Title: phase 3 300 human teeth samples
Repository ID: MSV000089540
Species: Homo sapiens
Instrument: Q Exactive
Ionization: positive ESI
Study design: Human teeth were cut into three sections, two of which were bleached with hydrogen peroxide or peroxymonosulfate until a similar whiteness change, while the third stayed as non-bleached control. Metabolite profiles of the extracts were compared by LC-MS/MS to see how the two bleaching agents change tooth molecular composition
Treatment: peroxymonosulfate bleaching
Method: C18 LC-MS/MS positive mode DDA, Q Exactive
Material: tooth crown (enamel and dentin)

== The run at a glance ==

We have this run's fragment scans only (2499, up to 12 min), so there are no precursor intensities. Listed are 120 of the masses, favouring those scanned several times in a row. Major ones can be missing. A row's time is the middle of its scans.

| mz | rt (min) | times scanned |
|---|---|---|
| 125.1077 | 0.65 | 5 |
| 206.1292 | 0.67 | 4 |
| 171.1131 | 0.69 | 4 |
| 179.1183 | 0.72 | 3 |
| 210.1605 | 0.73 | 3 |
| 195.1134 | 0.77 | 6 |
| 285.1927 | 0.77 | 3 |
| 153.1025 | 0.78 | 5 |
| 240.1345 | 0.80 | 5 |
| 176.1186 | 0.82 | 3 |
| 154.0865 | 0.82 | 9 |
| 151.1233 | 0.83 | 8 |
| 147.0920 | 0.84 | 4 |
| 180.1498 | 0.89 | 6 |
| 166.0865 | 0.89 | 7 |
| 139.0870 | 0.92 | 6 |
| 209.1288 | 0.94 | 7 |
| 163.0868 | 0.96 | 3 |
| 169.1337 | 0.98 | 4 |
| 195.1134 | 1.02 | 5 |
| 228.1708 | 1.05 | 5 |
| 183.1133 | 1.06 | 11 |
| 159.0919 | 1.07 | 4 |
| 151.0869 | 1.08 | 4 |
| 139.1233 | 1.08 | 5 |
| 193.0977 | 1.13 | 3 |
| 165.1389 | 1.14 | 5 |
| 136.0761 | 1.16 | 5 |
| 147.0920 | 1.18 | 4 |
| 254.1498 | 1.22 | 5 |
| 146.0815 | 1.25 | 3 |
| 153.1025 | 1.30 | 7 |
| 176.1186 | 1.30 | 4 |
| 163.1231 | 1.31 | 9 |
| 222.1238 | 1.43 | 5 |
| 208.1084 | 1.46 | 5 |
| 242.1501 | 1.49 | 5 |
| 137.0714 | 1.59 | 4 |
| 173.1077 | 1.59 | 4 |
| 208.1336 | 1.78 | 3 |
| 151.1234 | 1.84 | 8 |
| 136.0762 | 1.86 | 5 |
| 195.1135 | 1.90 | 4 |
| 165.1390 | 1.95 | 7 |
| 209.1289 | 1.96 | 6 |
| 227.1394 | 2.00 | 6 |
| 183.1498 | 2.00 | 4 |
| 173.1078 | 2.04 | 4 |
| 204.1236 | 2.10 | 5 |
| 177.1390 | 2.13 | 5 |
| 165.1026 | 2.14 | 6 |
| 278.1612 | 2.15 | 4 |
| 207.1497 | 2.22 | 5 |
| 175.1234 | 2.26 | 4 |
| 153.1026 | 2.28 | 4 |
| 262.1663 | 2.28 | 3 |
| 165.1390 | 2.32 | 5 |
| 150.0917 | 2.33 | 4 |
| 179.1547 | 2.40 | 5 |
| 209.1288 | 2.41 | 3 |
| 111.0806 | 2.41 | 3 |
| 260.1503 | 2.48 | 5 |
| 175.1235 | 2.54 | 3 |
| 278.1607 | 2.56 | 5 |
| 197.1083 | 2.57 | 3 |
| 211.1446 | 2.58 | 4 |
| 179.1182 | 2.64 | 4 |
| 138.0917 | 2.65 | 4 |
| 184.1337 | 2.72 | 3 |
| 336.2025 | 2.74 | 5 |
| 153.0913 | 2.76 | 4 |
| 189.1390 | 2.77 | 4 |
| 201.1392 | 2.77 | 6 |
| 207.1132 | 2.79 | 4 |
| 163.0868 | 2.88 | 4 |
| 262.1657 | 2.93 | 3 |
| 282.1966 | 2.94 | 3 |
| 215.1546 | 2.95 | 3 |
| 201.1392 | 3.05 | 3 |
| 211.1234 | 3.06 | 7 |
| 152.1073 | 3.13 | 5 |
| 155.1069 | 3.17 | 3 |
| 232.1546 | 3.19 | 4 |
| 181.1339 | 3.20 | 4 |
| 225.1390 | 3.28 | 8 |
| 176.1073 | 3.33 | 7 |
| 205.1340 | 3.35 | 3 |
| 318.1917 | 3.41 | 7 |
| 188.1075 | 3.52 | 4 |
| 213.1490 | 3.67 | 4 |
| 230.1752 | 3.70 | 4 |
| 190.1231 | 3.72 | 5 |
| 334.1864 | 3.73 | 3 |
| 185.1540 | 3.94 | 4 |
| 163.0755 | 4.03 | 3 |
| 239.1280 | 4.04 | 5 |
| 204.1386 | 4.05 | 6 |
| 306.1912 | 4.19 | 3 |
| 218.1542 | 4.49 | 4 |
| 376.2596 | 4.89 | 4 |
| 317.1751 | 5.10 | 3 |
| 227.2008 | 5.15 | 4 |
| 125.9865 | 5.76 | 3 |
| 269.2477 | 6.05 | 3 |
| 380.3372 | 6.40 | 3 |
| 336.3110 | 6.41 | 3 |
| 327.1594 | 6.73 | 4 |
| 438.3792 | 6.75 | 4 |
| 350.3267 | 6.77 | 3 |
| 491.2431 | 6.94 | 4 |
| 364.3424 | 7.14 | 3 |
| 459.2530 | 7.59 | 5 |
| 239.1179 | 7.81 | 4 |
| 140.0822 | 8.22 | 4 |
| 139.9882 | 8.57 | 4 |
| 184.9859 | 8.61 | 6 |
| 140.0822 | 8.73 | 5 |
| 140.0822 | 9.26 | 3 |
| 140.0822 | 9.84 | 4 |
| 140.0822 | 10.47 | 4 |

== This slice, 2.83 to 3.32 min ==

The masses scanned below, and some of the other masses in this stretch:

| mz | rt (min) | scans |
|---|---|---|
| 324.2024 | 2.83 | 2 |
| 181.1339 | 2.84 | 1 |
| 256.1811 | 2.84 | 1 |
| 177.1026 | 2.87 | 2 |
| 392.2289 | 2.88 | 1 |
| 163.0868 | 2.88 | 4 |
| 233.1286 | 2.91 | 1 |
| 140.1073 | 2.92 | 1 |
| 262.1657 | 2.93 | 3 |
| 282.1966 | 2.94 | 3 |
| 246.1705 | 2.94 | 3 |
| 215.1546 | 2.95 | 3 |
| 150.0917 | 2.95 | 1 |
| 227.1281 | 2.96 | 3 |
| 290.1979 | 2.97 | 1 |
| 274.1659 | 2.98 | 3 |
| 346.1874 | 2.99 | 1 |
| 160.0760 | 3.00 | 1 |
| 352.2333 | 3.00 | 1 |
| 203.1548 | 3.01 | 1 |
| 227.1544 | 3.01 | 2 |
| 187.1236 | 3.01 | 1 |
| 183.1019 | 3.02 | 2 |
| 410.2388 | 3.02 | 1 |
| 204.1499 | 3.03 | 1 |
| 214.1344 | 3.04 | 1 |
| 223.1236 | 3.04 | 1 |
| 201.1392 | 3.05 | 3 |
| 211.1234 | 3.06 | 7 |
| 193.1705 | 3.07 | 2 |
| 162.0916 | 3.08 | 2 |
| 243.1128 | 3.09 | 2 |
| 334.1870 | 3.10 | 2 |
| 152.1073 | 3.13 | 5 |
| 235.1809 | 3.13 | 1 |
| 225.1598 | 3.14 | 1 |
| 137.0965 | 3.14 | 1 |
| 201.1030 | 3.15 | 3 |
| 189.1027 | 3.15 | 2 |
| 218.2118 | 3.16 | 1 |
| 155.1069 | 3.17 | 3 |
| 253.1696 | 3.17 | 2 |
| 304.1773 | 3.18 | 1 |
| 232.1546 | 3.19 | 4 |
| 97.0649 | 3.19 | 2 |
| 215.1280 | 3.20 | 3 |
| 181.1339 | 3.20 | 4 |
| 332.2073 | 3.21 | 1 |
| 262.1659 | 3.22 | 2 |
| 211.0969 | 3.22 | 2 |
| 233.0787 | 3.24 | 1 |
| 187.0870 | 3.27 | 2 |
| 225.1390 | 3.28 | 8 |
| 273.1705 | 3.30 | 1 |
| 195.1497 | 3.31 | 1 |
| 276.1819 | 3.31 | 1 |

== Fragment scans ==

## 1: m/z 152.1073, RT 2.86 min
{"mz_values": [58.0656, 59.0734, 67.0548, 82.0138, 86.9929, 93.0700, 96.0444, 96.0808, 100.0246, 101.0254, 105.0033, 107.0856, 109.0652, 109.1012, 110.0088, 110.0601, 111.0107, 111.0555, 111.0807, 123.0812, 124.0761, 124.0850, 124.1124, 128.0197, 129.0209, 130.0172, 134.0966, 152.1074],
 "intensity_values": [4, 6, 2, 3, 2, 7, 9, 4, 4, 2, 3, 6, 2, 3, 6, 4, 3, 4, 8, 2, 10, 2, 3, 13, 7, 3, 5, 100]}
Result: Composition C9H14NO+; not identified further. Estimated probability 0.99.
Peaks:
58.0656 C3H8N+ loss of C6H6O
67.0548 C5H7+ loss of C4H7NO
93.0700 C7H9+ loss of C2H5NO
96.0444 C5H6NO+ loss of C4H8
96.0808 C6H10N+ loss of C3H4O
107.0856 C8H11+ loss of CH3NO
109.0652 C7H9O+ loss of C2H5N
109.1012 C8H13+ loss of HNCO
110.0601 C6H8NO+ loss of C3H6
111.0807 C7H11O+ loss of C2H3N
123.0812 C8H11O+ loss of CH3N
124.0761 C7H10NO+ loss of C2H4
124.1124 C8H14N+ loss of CO
134.0966 C9H12N+ loss of H2O
152.1074 C9H14NO+ (precursor)

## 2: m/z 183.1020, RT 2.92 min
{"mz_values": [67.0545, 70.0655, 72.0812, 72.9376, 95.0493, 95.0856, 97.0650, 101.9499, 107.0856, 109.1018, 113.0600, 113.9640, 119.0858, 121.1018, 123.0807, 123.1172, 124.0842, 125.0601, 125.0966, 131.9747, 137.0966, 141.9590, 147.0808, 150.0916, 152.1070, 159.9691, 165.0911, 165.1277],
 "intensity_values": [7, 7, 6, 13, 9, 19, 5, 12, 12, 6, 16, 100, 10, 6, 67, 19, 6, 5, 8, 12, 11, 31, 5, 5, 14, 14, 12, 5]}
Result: Likely formula C10H14O3 ([M+H]+, ion C10H15O3+). Some main peaks are unassigned, so the spectrum may be mixed.

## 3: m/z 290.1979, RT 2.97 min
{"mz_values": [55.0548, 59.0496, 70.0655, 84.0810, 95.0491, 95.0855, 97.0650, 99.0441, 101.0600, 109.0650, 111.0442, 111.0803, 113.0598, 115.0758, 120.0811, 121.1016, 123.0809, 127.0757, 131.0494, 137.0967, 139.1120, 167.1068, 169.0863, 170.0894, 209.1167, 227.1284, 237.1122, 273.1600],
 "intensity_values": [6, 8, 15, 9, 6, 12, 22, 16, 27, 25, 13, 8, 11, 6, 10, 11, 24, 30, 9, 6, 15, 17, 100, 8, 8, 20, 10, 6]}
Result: Likely formula C14H24O5 ([M+NH4]+, ion C14H28NO5+). Estimated probability 0.88.
Peaks:
55.0548 C4H7+
59.0496 C3H7O+
95.0491 C6H7O+
95.0855 C7H11+
97.0650 C6H9O+
99.0441 C5H7O2+
101.0600 C5H9O2+
109.0650 C7H9O+
111.0442 C6H7O2+
111.0803 C7H11O+
113.0598 C6H9O2+
115.0758 C6H11O2+
121.1016 C9H13+
123.0809 C8H11O+
127.0757 C7H11O2+
131.0494 C9H7O+
137.0967 C9H13O+
139.1120 C9H15O+
227.1284 C12H19O4+

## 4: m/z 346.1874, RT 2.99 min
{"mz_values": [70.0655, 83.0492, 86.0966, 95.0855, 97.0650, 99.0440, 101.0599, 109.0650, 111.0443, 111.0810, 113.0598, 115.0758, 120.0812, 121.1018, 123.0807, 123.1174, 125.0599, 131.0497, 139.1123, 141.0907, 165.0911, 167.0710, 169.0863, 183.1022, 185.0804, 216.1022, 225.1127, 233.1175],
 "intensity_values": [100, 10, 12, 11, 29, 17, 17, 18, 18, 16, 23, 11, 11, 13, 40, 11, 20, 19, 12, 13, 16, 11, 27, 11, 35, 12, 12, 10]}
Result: Composition C16H28NO7+; not identified further. Estimated probability 0.98.
Peaks:
83.0492 C5H7O+
95.0855 C7H11+
97.0650 C6H9O+
99.0440 C5H7O2+
101.0599 C5H9O2+
109.0650 C7H9O+
111.0443 C6H7O2+
111.0810 C7H11O+
113.0598 C6H9O2+
115.0758 C6H11O2+
121.1018 C9H13+
123.0807 C8H11O+
123.1174 C9H15+
125.0599 C7H9O2+
131.0497 C9H7O+
139.1123 C9H15O+
141.0907 C8H13O2+
165.0911 C10H13O2+
167.0710 C9H11O3+
169.0863 C9H13O3+
183.1022 C10H15O3+
185.0804 C9H13O4+
216.1022 C13H14NO2+
225.1127 C12H17O4+
233.1175 C14H17O3+

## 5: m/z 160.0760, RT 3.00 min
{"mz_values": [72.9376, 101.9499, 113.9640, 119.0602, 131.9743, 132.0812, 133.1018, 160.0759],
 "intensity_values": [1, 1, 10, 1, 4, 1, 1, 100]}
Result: Composition C10H10NO+; not identified further. A better scan would help confirm this.

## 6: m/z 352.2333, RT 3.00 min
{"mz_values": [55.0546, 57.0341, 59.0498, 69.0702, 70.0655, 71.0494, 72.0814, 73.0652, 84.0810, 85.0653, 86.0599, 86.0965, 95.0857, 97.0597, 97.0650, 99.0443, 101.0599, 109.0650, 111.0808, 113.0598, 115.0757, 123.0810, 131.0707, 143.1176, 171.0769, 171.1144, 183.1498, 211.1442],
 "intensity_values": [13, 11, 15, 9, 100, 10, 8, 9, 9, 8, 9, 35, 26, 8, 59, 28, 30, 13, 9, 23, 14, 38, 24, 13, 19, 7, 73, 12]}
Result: Composition C16H34NO7+; not identified further. Estimated probability 0.96.
Peaks:
55.0546 C4H7+
57.0341 C3H5O+
59.0498 C3H7O+
69.0702 C5H9+
71.0494 C4H7O+
73.0652 C4H9O+
85.0653 C5H9O+
95.0857 C7H11+
97.0650 C6H9O+
99.0443 C5H7O2+
101.0599 C5H9O2+
109.0650 C7H9O+
111.0808 C7H11O+
113.0598 C6H9O2+
115.0757 C6H11O2+
123.0810 C8H11O+
131.0707 C6H11O3+

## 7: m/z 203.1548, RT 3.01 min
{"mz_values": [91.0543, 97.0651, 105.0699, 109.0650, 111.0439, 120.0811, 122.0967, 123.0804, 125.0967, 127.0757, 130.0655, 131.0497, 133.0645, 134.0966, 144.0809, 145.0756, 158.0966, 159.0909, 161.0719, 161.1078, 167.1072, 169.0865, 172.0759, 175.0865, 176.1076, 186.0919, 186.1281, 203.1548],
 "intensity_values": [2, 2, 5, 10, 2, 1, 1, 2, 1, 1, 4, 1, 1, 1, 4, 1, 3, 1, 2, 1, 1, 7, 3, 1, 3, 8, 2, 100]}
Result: Best ion formula, uncertain: C13H19N2+. A better scan would help confirm this.

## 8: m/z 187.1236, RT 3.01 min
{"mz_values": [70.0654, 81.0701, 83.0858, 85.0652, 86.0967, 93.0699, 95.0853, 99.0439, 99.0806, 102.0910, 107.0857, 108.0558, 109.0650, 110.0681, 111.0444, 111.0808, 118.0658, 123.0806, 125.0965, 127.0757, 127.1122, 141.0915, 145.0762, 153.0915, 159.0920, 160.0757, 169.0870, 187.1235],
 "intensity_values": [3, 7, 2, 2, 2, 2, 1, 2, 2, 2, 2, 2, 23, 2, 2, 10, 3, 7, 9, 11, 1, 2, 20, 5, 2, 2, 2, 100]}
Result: Best ion formula, uncertain: C12H15N2+. A better scan would help confirm this.

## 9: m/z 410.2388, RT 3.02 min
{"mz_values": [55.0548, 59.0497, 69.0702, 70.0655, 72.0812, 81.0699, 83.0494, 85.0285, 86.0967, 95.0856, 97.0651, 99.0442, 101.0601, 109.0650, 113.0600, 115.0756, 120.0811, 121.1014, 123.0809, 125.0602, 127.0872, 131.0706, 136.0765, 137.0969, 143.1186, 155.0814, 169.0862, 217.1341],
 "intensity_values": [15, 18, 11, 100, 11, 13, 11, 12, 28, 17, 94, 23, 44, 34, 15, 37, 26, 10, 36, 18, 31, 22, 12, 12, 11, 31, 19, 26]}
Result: Composition C18H36NO9+; not identified further. Estimated probability 0.91.
Peaks:
55.0548 C4H7+
59.0497 C3H7O+
69.0702 C5H9+
81.0699 C6H9+
83.0494 C5H7O+
85.0285 C4H5O2+
95.0856 C7H11+
97.0651 C6H9O+
99.0442 C5H7O2+
101.0601 C5H9O2+
109.0650 C7H9O+
113.0600 C6H9O2+
115.0756 C6H11O2+
121.1014 C9H13+
123.0809 C8H11O+
125.0602 C7H9O2+
131.0706 C6H11O3+
137.0969 C9H13O+
169.0862 C9H13O3+

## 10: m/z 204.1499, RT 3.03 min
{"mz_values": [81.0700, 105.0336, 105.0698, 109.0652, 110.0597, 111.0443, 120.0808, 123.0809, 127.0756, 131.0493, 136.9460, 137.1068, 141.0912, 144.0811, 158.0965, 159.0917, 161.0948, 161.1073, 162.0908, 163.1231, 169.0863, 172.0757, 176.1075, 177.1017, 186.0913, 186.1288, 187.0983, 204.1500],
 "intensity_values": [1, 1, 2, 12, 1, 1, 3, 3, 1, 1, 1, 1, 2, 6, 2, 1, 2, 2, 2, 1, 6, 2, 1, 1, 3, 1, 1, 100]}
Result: Precursor loses C2H7N to 159.0917. Low-mass fragments fit 163.1231 C10H15N2+, 161.1073 C10H13N2+, 159.0917 C10H11N2+, 158.0965 C11H12N+, 144.0811 C10H10N+, 120.0808 C8H10N+, 105.0698 C8H9+, 81.0700 C6H9+. Commonly read as 120.0808 (phenylalanine immonium), though other structures fit.

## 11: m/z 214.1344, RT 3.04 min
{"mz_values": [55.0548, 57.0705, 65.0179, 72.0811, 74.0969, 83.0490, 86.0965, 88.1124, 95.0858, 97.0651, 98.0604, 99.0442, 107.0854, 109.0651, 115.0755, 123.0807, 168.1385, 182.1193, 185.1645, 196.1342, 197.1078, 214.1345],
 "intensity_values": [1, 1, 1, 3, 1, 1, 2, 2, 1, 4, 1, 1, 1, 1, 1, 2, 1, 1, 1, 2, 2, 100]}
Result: Best ion formula, uncertain: C13H16N3+. A better scan would help confirm this.

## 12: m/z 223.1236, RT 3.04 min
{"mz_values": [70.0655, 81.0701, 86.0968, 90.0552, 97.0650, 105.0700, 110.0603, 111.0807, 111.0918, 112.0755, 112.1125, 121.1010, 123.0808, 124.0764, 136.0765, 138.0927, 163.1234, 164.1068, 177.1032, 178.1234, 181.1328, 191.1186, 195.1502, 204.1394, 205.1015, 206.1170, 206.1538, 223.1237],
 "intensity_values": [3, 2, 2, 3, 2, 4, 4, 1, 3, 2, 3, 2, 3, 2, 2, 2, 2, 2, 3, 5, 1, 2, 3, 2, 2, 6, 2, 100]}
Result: Low-mass fragments fit 121.1010 C9H13+, 105.0700 C8H9+, 90.0552 C3H8NO2+, 86.0968 C5H12N+, 81.0701 C6H9+, 70.0655 C4H8N+. Commonly read as 86.0968 (leucine or isoleucine immonium), 70.0655 (proline immonium), though other structures fit.

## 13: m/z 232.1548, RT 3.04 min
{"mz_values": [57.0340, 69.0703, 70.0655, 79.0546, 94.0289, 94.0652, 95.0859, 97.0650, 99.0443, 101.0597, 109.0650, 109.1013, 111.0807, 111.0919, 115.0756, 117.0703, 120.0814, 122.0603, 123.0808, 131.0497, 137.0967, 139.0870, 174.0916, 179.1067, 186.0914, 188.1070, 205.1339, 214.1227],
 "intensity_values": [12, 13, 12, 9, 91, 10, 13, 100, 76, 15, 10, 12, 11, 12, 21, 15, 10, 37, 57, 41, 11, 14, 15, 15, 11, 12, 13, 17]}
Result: Composition C11H22NO4+; not identified further. Estimated probability 1.00.
Peaks:
57.0340 C3H5O+
69.0703 C5H9+
79.0546 C6H7+
95.0859 C7H11+
97.0650 C6H9O+
99.0443 C5H7O2+
101.0597 C5H9O2+
109.0650 C7H9O+
109.1013 C8H13+
111.0807 C7H11O+
115.0756 C6H11O2+
117.0703 C9H9+
123.0808 C8H11O+
137.0967 C9H13O+
179.1067 C11H15O2+ loss of 2 H2O + NH3

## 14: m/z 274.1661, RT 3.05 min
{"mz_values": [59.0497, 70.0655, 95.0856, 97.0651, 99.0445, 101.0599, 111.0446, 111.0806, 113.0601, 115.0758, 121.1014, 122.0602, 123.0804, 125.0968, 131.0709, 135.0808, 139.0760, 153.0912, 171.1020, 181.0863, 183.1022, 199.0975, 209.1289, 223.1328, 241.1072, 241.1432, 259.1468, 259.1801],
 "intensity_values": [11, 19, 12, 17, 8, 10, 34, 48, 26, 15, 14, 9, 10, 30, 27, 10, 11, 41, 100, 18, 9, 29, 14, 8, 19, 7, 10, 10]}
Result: Likely formula C13H20O5 ([M+NH4]+, ion C13H24NO5+). Estimated probability 0.95.
Peaks:
59.0497 C3H7O+
95.0856 C7H11+
97.0651 C6H9O+
99.0445 C5H7O2+
101.0599 C5H9O2+
111.0446 C6H7O2+
111.0806 C7H11O+
113.0601 C6H9O2+
115.0758 C6H11O2+
121.1014 C9H13+
123.0804 C8H11O+
125.0968 C8H13O+
131.0709 C6H11O3+
135.0808 C9H11O+
139.0760 C8H11O2+
153.0912 C9H13O2+
171.1020 C9H15O3+
181.0863 C10H13O3+
183.1022 C10H15O3+ loss of C3H9NO2
199.0975 C10H15O4+ loss of C3H9NO

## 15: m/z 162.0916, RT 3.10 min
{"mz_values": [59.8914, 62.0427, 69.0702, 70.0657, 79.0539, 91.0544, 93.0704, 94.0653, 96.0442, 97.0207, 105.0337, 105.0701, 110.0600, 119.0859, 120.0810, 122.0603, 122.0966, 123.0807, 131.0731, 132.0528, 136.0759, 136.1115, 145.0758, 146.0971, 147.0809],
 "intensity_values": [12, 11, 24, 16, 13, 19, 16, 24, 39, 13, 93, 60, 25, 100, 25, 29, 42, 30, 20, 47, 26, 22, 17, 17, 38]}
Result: Composition C10H12NO+; not identified further. Estimated probability 0.98.
Peaks:
69.0702 C5H9+ loss of C5H3NO
70.0657 C4H8N+ loss of C6H4O
79.0539 C6H7+ loss of C4H5NO
91.0544 C7H7+ loss of C3H5NO
93.0704 C7H9+ loss of C3H3NO
94.0653 C6H8N+ loss of C4H4O
96.0442 C5H6NO+ loss of C5H6
105.0337 C7H5O+ loss of C3H7N
105.0701 C8H9+ loss of C2H3NO
110.0600 C6H8NO+ loss of C4H4
119.0859 C9H11+ loss of HNCO
120.0810 C8H10N+ loss of C2H2O
122.0603 C7H8NO+ loss of C3H4
123.0807 C8H11O+ loss of C2HN
131.0731 C9H9N+•
136.0759 C8H10NO+ loss of C2H2

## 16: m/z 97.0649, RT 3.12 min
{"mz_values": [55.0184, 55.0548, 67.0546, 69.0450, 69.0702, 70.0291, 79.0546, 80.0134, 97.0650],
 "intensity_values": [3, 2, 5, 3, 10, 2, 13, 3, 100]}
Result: Composition C6H9O+; not identified further. Estimated probability 1.00.
Peaks:
55.0184 C3H3O+ loss of C3H6
55.0548 C4H7+ loss of C2H2O
67.0546 C5H7+ loss of CH2O
69.0702 C5H9+ loss of CO
79.0546 C6H7+ loss of H2O
97.0650 C6H9O+ (precursor)

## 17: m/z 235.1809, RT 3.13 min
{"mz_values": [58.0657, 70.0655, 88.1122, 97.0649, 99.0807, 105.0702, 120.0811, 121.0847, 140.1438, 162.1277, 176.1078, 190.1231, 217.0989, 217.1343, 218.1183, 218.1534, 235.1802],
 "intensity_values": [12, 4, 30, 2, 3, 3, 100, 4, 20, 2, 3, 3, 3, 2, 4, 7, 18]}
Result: Composition C14H23N2O+; not identified further. Estimated probability 1.00. Likely class: Carboxylic acids and derivatives.
Peaks:
58.0657 C3H8N+
70.0655 C4H8N+
88.1122 C5H14N+
120.0811 C8H10N+
140.1438 C9H18N+ loss of C5H5NO
235.1802 C14H23N2O+ (precursor)

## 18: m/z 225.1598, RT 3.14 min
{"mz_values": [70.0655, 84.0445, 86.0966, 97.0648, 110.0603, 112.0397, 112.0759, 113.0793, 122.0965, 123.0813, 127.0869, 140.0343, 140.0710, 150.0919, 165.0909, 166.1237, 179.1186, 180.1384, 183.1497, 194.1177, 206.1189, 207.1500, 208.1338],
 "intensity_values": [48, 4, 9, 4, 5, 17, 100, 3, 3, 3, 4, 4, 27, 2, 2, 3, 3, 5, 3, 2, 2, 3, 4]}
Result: Composition C12H21N2O2+; not identified further. Estimated probability 0.99.
Peaks:
70.0655 C4H8N+
84.0445 C4H6NO+
86.0966 C5H12N+
97.0648 C6H9O+
110.0603 C6H8NO+
112.0397 C5H6NO2+
112.0759 C6H10NO+
127.0869 C6H11N2O+ loss of C6H10O
140.0710 C7H10NO2+ loss of C5H11N
180.1384 C11H18NO+ loss of CH3NO
208.1338 C12H18NO2+ loss of NH3

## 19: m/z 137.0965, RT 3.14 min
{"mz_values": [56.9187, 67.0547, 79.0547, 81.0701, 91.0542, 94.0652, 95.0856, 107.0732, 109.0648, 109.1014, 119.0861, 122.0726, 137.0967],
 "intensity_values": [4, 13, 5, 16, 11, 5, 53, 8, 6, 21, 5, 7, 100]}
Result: Composition C9H13O+; not identified further. Estimated probability 1.00.
Peaks:
67.0547 C5H7+ loss of C4H6O
79.0547 C6H7+ loss of C3H6O
81.0701 C6H9+ loss of C3H4O
91.0542 C7H7+ loss of C2H6O
95.0856 C7H11+ loss of C2H2O
109.0648 C7H9O+ loss of C2H4
109.1014 C8H13+ loss of CO
119.0861 C9H11+ loss of H2O
122.0726 C8H10O+•
137.0967 C9H13O+ (precursor)

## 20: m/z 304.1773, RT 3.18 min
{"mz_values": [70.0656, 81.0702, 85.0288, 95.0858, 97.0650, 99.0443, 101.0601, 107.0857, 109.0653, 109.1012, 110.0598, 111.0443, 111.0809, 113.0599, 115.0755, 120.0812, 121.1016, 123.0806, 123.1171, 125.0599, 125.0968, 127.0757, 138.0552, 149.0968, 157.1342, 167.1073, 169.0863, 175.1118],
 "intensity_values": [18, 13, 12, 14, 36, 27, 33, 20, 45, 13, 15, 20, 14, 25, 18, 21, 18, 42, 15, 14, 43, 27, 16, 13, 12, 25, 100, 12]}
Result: Composition C14H26NO6+; not identified further. Estimated probability 1.00.
Peaks:
81.0702 C6H9+
85.0288 C4H5O2+
95.0858 C7H11+
97.0650 C6H9O+
99.0443 C5H7O2+
101.0601 C5H9O2+
107.0857 C8H11+
109.0653 C7H9O+
109.1012 C8H13+
111.0443 C6H7O2+
111.0809 C7H11O+
113.0599 C6H9O2+
115.0755 C6H11O2+
121.1016 C9H13+
123.0806 C8H11O+
123.1171 C9H15+
125.0599 C7H9O2+
125.0968 C8H13O+
127.0757 C7H11O2+
149.0968 C10H13O+
167.1073 C10H15O2+
169.0863 C9H13O3+
175.1118 C12H15O+

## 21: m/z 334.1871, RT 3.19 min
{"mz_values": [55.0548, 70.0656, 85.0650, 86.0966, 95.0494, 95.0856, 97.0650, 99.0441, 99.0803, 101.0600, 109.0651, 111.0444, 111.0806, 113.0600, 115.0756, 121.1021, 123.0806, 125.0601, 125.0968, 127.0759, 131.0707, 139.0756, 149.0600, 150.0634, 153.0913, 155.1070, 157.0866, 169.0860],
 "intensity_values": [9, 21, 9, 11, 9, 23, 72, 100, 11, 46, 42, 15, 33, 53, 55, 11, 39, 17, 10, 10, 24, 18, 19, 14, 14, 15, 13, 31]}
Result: Composition C15H28NO7+; not identified further. Estimated probability 0.98.
Peaks:
55.0548 C4H7+
85.0650 C5H9O+
95.0494 C6H7O+
95.0856 C7H11+
97.0650 C6H9O+
99.0441 C5H7O2+
99.0803 C6H11O+
101.0600 C5H9O2+
109.0651 C7H9O+
111.0444 C6H7O2+
111.0806 C7H11O+
113.0600 C6H9O2+
115.0756 C6H11O2+
121.1021 C9H13+
123.0806 C8H11O+
125.0601 C7H9O2+
125.0968 C8H13O+
127.0759 C7H11O2+
131.0707 C6H11O3+
139.0756 C8H11O2+
149.0600 C9H9O2+
153.0913 C9H13O2+
155.1070 C9H15O2+
157.0866 C8H13O3+
169.0860 C9H13O3+

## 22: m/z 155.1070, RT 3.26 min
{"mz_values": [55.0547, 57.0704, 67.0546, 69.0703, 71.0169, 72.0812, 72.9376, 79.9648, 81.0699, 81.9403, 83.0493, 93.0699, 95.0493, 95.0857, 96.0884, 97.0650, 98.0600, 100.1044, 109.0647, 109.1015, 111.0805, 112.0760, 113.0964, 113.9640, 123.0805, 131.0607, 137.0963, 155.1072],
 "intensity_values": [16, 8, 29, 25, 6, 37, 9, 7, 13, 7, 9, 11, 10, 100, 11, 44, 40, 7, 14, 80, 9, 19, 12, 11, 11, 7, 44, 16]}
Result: Likely formula C9H14O2 ([M+H]+, ion C9H15O2+). Estimated probability 0.95.
Peaks:
55.0547 C4H7+
57.0704 C4H9+ loss of C5H6O2
67.0546 C5H7+ loss of C4H8O2
69.0703 C5H9+ loss of C4H6O2
81.0699 C6H9+ loss of C3H6O2
83.0493 C5H7O+ loss of C4H8O
93.0699 C7H9+ loss of C2H6O2
95.0493 C6H7O+ loss of C3H8O
95.0857 C7H11+ loss of C2H4O2
97.0650 C6H9O+ loss of C3H6O
109.0647 C7H9O+ loss of C2H6O
109.1015 C8H13+ loss of CH2O2
111.0805 C7H11O+ loss of C2H4O
113.0964 C7H13O+ loss of C2H2O
123.0805 C8H11O+ loss of CH4O
137.0963 C9H13O+ loss of H2O
155.1072 C9H15O2+ (precursor)

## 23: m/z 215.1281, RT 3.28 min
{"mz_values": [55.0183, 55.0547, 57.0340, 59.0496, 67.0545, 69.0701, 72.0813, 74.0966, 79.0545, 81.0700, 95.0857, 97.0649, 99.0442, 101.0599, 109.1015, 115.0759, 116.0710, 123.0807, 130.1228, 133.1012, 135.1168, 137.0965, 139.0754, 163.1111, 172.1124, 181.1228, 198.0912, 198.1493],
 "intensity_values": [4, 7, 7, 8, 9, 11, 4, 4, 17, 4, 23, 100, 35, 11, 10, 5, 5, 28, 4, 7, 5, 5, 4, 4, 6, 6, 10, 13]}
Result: Precursor loses C6H10O4 to 69.0701. Candidate ion formulas, none certain: C11H19O4+ 0.81. Under C11H19O4+: assigned ions: 139.0754 C8H11O2+, 137.0965 C9H13O+, 135.1168 C10H15+, 133.1012 C10H13+, 123.0807 C8H11O+, 115.0759 C6H11O2+, 109.1015 C8H13+, 101.0599 C5H9O2+, 99.0442 C5H7O2+, 97.0649 C6H9O+, 95.0857 C7H11+, 79.0545 C6H7+, 69.0701 C5H9+, 67.0545 C5H7+, 59.0496 C3H7O+, 57.0340 C3H5O+, 55.0547 C4H7+, 55.0183 C3H3O+.

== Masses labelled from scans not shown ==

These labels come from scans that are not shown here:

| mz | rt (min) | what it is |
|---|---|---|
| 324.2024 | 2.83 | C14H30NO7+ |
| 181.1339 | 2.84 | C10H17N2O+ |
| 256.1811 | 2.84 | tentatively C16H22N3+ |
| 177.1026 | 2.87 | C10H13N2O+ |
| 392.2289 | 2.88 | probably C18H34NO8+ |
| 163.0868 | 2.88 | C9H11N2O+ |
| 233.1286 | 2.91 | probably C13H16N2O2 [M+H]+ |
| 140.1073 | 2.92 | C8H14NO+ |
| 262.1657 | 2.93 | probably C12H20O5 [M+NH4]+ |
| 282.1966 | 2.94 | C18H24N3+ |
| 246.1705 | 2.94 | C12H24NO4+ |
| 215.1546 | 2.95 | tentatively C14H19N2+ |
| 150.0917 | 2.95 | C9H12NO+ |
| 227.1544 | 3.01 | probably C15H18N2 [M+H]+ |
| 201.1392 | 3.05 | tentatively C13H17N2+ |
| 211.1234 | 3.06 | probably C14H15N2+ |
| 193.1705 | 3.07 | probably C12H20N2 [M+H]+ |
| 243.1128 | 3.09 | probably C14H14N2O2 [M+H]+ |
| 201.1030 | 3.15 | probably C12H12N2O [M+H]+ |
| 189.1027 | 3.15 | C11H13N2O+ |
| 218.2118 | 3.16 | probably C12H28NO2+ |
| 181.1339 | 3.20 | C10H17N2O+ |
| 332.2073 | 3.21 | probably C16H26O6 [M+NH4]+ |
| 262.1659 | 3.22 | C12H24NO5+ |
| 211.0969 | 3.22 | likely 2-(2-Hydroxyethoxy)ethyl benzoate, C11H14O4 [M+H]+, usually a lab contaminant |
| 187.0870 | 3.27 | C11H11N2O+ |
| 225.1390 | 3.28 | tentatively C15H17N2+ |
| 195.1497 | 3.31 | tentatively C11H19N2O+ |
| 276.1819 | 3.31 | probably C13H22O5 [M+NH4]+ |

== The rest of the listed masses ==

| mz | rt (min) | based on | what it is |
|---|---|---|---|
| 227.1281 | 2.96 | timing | probably [M+H-H2O]+ of the molecule that gives 262.1657 (C12H20O5) |
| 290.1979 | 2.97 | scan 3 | probably C14H24O5 [M+NH4]+ |
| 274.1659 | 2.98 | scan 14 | probably C13H20O5 [M+NH4]+ |
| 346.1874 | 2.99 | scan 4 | C16H28NO7+ |
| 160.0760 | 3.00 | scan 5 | probably C10H10NO+ |
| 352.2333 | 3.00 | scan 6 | C16H34NO7+ |
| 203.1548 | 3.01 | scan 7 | tentatively C13H19N2+ |
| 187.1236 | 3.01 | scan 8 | tentatively C12H15N2+ |
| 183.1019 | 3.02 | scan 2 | probably C10H14O3 [M+H]+ (the spectrum may be mixed) |
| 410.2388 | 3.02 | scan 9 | C18H36NO9+ |
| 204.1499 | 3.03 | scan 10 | unlabelled |
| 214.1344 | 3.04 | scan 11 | tentatively C13H16N3+ |
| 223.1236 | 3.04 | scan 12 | unlabelled |
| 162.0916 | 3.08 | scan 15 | C10H12NO+ |
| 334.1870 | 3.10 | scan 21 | C15H28NO7+ |
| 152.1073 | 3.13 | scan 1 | C9H14NO+ |
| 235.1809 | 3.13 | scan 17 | C14H23N2O+ |
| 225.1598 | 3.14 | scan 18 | C12H21N2O2+ |
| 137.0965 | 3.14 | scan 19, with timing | probably [M+H-H2O]+ of the molecule that gives 155.1069 (C9H14O2) |
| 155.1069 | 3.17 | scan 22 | probably C9H14O2 [M+H]+ |
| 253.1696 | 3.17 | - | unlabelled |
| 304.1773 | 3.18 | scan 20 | C14H26NO6+ |
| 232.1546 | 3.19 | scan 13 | C11H22NO4+ |
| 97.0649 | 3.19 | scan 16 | C6H9O+ |
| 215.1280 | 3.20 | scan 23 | unlabelled |
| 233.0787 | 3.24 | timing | probably [M+Na]+ of the molecule that gives 211.0969 (likely 2-(2-Hydroxyethoxy)ethyl benzoate), usually a lab contaminant |
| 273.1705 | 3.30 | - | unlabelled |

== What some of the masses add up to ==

- At 2.93 min, 2 masses probably come from one molecule, C12H20O5: 262.1657 [M+NH4]+ and 227.1281 [M+H-H2O]+.
- At 3.17 min, 2 masses probably come from one molecule, C9H14O2: 155.1069 [M+H]+ and 137.0965 [M+H-H2O]+.
- At 3.22 min, 2 masses probably come from one molecule, likely 2-(2-Hydroxyethoxy)ethyl benzoate (C11H14O4), usually a lab contaminant: 211.0969 [M+H]+ and 233.0787 [M+Na]+.